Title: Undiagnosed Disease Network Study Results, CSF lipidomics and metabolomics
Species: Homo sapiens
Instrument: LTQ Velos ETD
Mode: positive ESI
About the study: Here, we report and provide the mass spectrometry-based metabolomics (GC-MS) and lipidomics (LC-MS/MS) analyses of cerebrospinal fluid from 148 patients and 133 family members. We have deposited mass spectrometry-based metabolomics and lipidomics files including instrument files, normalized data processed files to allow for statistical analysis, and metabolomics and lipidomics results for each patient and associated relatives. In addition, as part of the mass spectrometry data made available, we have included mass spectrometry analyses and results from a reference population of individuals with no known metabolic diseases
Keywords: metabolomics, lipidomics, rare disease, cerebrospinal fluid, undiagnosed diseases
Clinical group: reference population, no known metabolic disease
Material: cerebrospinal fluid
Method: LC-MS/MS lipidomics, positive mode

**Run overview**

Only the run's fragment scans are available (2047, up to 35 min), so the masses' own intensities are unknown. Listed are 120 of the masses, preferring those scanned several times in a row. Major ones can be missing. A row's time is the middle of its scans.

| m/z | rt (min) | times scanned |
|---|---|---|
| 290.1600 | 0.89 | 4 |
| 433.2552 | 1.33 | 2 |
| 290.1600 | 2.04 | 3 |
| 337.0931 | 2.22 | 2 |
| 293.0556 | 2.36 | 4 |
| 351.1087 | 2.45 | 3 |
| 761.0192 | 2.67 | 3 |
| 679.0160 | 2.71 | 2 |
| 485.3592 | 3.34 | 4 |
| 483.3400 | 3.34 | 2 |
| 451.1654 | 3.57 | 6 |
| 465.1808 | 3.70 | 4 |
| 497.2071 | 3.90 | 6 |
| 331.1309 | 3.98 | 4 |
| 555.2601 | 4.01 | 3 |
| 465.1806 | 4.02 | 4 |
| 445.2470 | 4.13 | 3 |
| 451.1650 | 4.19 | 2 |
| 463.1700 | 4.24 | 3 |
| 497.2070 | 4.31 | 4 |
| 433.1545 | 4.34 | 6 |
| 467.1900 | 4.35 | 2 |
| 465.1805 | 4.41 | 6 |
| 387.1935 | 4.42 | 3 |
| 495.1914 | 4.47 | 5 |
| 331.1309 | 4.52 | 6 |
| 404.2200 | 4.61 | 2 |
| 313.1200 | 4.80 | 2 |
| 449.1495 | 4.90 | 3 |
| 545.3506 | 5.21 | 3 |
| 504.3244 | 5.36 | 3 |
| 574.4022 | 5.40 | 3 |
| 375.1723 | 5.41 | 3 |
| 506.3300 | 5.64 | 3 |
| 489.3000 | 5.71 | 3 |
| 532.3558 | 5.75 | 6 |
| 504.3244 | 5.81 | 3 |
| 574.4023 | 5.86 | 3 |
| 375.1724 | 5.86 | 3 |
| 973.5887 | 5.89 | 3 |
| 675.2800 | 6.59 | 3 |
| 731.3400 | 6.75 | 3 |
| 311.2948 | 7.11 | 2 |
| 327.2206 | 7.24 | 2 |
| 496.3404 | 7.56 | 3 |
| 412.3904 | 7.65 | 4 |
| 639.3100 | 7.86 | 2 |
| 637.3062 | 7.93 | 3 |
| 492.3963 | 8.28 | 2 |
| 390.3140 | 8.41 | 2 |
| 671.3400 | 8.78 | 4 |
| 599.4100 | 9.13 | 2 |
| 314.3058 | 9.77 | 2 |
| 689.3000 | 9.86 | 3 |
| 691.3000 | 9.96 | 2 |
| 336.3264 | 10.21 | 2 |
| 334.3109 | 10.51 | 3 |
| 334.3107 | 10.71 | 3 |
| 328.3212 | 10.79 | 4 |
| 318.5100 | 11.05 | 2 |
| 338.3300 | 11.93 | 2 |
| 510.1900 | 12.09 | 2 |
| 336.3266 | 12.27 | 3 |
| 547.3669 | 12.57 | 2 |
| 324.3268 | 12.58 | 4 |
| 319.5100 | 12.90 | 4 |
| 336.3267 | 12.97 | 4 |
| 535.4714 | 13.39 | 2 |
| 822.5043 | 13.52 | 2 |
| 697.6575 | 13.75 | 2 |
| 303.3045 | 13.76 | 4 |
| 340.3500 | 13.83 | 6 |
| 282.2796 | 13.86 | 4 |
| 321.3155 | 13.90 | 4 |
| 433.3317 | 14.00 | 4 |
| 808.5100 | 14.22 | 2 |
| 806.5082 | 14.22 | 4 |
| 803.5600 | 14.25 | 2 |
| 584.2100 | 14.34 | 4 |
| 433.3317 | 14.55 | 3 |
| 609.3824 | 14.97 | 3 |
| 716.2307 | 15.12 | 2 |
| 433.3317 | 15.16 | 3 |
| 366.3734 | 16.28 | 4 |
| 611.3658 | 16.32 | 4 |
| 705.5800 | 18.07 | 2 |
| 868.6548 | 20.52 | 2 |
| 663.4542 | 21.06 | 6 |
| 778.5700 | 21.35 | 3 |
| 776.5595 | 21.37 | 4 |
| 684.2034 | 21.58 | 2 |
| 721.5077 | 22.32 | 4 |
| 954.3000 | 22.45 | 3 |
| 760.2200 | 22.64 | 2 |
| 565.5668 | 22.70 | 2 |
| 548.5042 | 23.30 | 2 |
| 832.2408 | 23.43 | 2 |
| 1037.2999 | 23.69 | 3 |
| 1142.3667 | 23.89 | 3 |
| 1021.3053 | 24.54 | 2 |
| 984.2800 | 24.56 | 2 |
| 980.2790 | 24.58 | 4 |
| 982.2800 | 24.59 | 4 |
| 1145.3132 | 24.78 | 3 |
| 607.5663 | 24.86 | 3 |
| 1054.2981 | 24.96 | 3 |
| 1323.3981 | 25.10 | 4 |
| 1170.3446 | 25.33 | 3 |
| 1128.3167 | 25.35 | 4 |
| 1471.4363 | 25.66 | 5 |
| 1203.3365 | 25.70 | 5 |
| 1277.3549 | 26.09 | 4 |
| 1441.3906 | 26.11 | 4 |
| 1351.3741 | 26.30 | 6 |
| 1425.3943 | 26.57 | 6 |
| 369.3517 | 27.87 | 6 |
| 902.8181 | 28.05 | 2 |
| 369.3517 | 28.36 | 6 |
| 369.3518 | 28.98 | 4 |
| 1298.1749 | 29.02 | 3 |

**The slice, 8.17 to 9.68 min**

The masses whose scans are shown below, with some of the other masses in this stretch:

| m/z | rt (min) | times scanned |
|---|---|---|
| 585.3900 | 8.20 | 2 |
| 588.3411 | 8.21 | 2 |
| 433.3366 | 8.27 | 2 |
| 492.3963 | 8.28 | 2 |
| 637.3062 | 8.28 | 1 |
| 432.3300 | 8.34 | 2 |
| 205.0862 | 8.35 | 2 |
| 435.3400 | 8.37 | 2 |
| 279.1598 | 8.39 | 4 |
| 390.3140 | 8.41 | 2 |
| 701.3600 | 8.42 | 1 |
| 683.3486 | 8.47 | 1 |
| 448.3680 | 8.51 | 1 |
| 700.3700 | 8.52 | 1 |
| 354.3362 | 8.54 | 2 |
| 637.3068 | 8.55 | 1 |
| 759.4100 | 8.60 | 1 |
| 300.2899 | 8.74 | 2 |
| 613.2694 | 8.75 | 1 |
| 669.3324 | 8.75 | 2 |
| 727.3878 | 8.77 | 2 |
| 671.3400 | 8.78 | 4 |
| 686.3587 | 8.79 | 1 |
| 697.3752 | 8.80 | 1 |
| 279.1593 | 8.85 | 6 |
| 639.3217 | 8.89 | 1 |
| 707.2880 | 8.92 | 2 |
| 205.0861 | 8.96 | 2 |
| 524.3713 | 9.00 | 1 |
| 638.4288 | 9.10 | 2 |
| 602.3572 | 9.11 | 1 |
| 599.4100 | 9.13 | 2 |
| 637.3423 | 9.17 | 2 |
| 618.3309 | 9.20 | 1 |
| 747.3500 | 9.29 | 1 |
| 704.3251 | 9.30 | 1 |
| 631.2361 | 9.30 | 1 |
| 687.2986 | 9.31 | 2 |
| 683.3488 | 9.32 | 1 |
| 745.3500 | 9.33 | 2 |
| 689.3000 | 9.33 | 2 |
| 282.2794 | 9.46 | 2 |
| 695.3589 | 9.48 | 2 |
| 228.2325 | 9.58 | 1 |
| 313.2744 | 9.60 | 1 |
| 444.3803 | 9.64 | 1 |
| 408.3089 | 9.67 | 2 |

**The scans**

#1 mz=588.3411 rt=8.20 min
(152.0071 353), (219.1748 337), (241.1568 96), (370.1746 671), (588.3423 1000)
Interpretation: Fragment formulas: 370.1746 C18H25N3NaO4+, 219.1748 C15H23O+, 152.0071 C3H3N3NaO3+. Likely CC(C)(C)c1cc(Cn2c(=O)[nH]c(=O)n(Cc3cc(C(C)(C)C)c(O)c(C(C)(C)C)c3)c2=O)cc(C(C)(C)C)c1O (C33H47N3O5, [M+Na]+). Likely class: Benzene and substituted derivatives.
Structure candidates for C33H47N3O5 [M+Na]+, most likely first:
CC(C)(C)c1cc(Cn2c(=O)[nH]c(=O)n(Cc3cc(C(C)(C)C)c(O)c(C(C)(C)C)c3)c2=O)cc(C(C)(C)C)c1O (0.75)
other (0.25)

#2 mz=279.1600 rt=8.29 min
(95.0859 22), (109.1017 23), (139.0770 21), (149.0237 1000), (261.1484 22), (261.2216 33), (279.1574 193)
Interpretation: Tentatively Dibutyl phthalate, CCCCOC(=O)c1ccccc1C(=O)OCCCC or a related isomer (C16H22O4, [M+H]+). Likely class: Benzene and substituted derivatives.

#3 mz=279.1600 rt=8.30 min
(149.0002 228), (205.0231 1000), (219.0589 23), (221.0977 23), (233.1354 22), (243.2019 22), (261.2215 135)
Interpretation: The ion is C16H23O4+. This scan alone may not settle the call. Some main peaks are unassigned, so the spectrum may be mixed.

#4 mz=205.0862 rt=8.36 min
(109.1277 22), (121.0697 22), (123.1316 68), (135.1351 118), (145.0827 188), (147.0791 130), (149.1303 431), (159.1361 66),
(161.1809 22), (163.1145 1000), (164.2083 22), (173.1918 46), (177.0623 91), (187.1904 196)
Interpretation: Ion formula probably C12H13O3+. This scan alone may not settle the call. Some main peaks are unassigned, so the spectrum may be mixed.

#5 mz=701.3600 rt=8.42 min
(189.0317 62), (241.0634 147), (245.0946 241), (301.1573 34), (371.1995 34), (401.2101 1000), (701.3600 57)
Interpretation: Fragments: 401.2101 C20H34O6P+, 245.0946 C11H18O4P+, 241.0634 C11H14O4P+, 189.0317 C7H10O4P+. Ion formula probably C35H59O10P2+.

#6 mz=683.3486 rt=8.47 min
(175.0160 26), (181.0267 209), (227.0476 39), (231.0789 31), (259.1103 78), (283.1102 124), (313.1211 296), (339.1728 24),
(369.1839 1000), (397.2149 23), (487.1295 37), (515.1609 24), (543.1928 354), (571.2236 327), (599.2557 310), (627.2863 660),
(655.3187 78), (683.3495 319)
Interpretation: Precursor loses C4H8 to 627.2863. Ion formula probably C35H57O9P2+. This ion alone may not settle the call.

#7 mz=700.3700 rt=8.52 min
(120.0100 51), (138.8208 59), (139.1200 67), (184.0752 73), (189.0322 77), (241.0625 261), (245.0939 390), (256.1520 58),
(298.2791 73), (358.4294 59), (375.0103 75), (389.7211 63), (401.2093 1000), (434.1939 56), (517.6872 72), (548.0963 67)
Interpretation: Ion formula probably C39H50N5O7+. This scan alone may not settle the call.

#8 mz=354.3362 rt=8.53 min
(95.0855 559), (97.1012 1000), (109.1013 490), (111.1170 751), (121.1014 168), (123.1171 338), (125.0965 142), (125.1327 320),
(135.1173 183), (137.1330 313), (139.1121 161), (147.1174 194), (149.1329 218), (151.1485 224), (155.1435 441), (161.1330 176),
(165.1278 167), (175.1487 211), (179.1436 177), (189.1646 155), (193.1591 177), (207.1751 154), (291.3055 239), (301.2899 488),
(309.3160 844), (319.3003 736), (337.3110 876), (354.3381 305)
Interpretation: Fragments: 337.3110 C22H41O2+, 309.3160 C21H41O+, 97.1012 C7H13+. The ion is C22H44NO2+.

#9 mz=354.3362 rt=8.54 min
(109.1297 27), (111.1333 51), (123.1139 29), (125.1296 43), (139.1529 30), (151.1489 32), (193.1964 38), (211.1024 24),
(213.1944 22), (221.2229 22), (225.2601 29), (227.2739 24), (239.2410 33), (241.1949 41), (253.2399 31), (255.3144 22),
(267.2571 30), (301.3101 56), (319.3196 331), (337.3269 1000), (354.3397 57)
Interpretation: The ion is C22H44NO2+. This scan alone may not settle the call. Some main peaks are unassigned, so the spectrum may be mixed.

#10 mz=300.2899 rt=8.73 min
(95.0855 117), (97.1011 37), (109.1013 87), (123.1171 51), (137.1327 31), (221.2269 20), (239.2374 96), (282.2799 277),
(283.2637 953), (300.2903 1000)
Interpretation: Precursor loses NH3 to 283.2637, H2O to 282.2799. Fragment formulas: 283.2637 C18H35O2+, 282.2799 C18H36NO+, 95.0855 C7H11+. Likely Palmitoylethanolamide, CCCCCCCCCCCCCCCC(=O)NCCO or a close isomer (C18H37NO2, [M+H]+). Likely class: Organonitrogen compounds.

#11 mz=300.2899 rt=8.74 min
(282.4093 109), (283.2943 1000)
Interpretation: The ion is C18H38NO2+. Some main peaks are unassigned, so the spectrum may be mixed.

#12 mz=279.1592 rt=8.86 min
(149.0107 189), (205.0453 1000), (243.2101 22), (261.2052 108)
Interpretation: The ion is C16H23O4+. This scan alone may not settle the call. Some main peaks are unassigned, so the spectrum may be mixed.

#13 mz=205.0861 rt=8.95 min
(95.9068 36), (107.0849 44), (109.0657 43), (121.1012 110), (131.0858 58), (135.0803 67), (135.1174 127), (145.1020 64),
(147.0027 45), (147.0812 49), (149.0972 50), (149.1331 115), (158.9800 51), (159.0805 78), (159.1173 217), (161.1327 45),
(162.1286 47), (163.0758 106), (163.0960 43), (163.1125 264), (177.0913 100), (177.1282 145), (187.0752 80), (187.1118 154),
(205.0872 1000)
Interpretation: Precursor loses H2O to 187.0752, CO to 177.0913, C2H2O to 163.0758, CH2O2 to 159.0805. Ion formula probably C12H13O3+. This scan alone may not settle the call.

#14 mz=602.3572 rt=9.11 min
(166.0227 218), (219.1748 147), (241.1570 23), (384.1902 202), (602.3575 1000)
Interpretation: Assigned product ions: 384.1902 C19H27N3NaO4+, 241.1570 C15H22NaO+, 219.1748 C15H23O+, 166.0227 C4H5N3NaO3+. Likely Cn1c(=O)n(Cc2cc(C(C)(C)C)c(O)c(C(C)(C)C)c2)c(=O)n(Cc2cc(C(C)(C)C)c(O)c(C(C)(C)C)c2)c1=O (C34H49N3O5, [M+Na]+). Likely class: Benzene and substituted derivatives.
Structure candidates for C34H49N3O5 [M+Na]+, most likely first:
Cn1c(=O)n(Cc2cc(C(C)(C)C)c(O)c(C(C)(C)C)c2)c(=O)n(Cc2cc(C(C)(C)C)c(O)c(C(C)(C)C)c2)c1=O (0.77)
other (0.23)

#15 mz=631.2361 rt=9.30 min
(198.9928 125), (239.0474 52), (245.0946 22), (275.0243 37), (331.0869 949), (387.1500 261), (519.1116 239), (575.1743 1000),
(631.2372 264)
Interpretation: Precursor loses C4H8 to 575.1743. Tentative formulas, best first: C36H41O6P2+ 0.13. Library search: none.

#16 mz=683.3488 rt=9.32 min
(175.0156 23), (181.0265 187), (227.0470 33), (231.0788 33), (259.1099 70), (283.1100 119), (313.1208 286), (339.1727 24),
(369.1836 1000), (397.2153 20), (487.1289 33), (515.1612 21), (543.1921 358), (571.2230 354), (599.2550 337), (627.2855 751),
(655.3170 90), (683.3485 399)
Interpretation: Precursor loses C4H8 to 627.2855. Ion formula probably C35H57O9P2+. This ion alone may not settle the call.

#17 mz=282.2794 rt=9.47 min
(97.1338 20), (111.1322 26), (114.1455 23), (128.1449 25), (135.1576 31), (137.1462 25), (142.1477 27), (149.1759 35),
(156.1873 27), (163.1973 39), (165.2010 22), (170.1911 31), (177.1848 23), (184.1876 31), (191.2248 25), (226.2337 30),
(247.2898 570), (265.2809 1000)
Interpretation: The ion is C18H36NO+. This scan alone may not settle the call. Some main peaks are unassigned, so the spectrum may be mixed.

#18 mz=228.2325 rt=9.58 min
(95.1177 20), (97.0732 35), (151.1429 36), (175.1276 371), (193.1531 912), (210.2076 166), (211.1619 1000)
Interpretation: The ion is C14H30NO+. This scan alone may not settle the call. Some main peaks are unassigned, so the spectrum may be mixed.

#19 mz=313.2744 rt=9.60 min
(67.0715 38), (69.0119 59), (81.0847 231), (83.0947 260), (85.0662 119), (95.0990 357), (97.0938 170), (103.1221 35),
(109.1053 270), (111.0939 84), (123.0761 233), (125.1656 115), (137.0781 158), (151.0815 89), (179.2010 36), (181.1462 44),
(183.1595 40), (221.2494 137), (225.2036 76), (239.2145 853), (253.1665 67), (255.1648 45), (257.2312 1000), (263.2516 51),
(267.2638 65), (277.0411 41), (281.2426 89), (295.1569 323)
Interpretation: Ion formula probably C19H37O3+. This scan alone may not settle the call.

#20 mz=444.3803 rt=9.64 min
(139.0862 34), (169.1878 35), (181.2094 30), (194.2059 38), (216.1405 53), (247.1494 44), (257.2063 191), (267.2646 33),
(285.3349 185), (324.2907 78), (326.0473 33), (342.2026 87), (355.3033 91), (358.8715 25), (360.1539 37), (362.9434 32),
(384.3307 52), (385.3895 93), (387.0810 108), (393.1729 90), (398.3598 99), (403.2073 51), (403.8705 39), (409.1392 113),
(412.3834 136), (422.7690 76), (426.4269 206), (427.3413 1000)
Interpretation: Ion formula probably C24H50N3O4+. This scan alone may not settle the call.

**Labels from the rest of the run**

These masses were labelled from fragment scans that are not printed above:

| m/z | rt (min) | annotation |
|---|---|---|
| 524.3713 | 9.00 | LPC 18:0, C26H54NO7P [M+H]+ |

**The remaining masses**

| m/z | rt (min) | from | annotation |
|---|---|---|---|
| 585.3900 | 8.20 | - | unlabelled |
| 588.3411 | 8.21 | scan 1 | likely CC(C)(C)c1cc(Cn2c(=O)[nH]c(=O)n(Cc3cc(C(C)(C)C)c(O)c(C(C)(C)C)c3)c2=O)cc(C(C)(C)C)c1O, C33H47N3O5 [M+Na]+, usually a lab contaminant |
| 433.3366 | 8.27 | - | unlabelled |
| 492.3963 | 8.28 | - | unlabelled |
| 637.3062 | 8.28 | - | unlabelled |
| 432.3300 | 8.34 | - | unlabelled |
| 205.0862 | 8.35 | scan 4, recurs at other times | tentatively C12H13O3+ (the spectrum may be mixed) (perhaps background, or a peak's tail) |
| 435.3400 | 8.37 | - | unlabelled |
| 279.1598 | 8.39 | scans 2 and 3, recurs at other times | tentatively Dibutyl phthalate or an isomer, C16H22O4 [M+H]+, usually a lab contaminant (perhaps background, or a peak's tail) |
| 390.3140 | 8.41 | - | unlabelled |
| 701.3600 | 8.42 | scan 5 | tentatively C35H59O10P2+ |
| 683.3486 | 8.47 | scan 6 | tentatively C35H57O9P2+ |
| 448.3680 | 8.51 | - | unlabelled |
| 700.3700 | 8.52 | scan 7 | tentatively C39H50N5O7+ |
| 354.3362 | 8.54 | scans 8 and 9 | C22H44NO2+ |
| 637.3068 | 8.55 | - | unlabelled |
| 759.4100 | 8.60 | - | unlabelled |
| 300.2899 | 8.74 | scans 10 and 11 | likely Palmitoylethanolamide or an isomer, C18H37NO2 [M+H]+ |
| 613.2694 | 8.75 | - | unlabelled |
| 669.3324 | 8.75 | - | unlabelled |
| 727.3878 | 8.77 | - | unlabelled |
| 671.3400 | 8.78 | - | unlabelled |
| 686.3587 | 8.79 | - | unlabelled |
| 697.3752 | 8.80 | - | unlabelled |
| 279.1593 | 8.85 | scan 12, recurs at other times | probably C16H23O4+ (the spectrum may be mixed) (perhaps background, or a peak's tail) |
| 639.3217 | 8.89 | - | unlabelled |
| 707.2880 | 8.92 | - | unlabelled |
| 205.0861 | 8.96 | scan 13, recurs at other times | tentatively C12H13O3+ (perhaps background, or a peak's tail) |
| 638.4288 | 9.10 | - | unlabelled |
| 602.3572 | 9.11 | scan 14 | likely Cn1c(=O)n(Cc2cc(C(C)(C)C)c(O)c(C(C)(C)C)c2)c(=O)n(Cc2cc(C(C)(C)C)c(O)c(C(C)(C)C)c2)c1=O, C34H49N3O5 [M+Na]+, usually a lab contaminant |
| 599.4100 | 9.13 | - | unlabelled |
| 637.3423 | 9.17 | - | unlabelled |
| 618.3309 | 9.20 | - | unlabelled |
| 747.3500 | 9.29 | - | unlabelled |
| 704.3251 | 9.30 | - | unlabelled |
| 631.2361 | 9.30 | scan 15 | unlabelled |
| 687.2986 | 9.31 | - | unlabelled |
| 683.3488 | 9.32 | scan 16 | tentatively C35H57O9P2+ |
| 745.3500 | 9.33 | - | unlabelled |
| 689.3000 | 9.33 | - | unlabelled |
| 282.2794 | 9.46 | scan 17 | probably C18H36NO+ (the spectrum may be mixed) |
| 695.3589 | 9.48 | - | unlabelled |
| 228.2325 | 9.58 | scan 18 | probably C14H30NO+ (the spectrum may be mixed) |
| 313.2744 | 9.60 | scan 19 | tentatively C19H37O3+ |
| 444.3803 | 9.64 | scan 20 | tentatively C24H50N3O4+ |
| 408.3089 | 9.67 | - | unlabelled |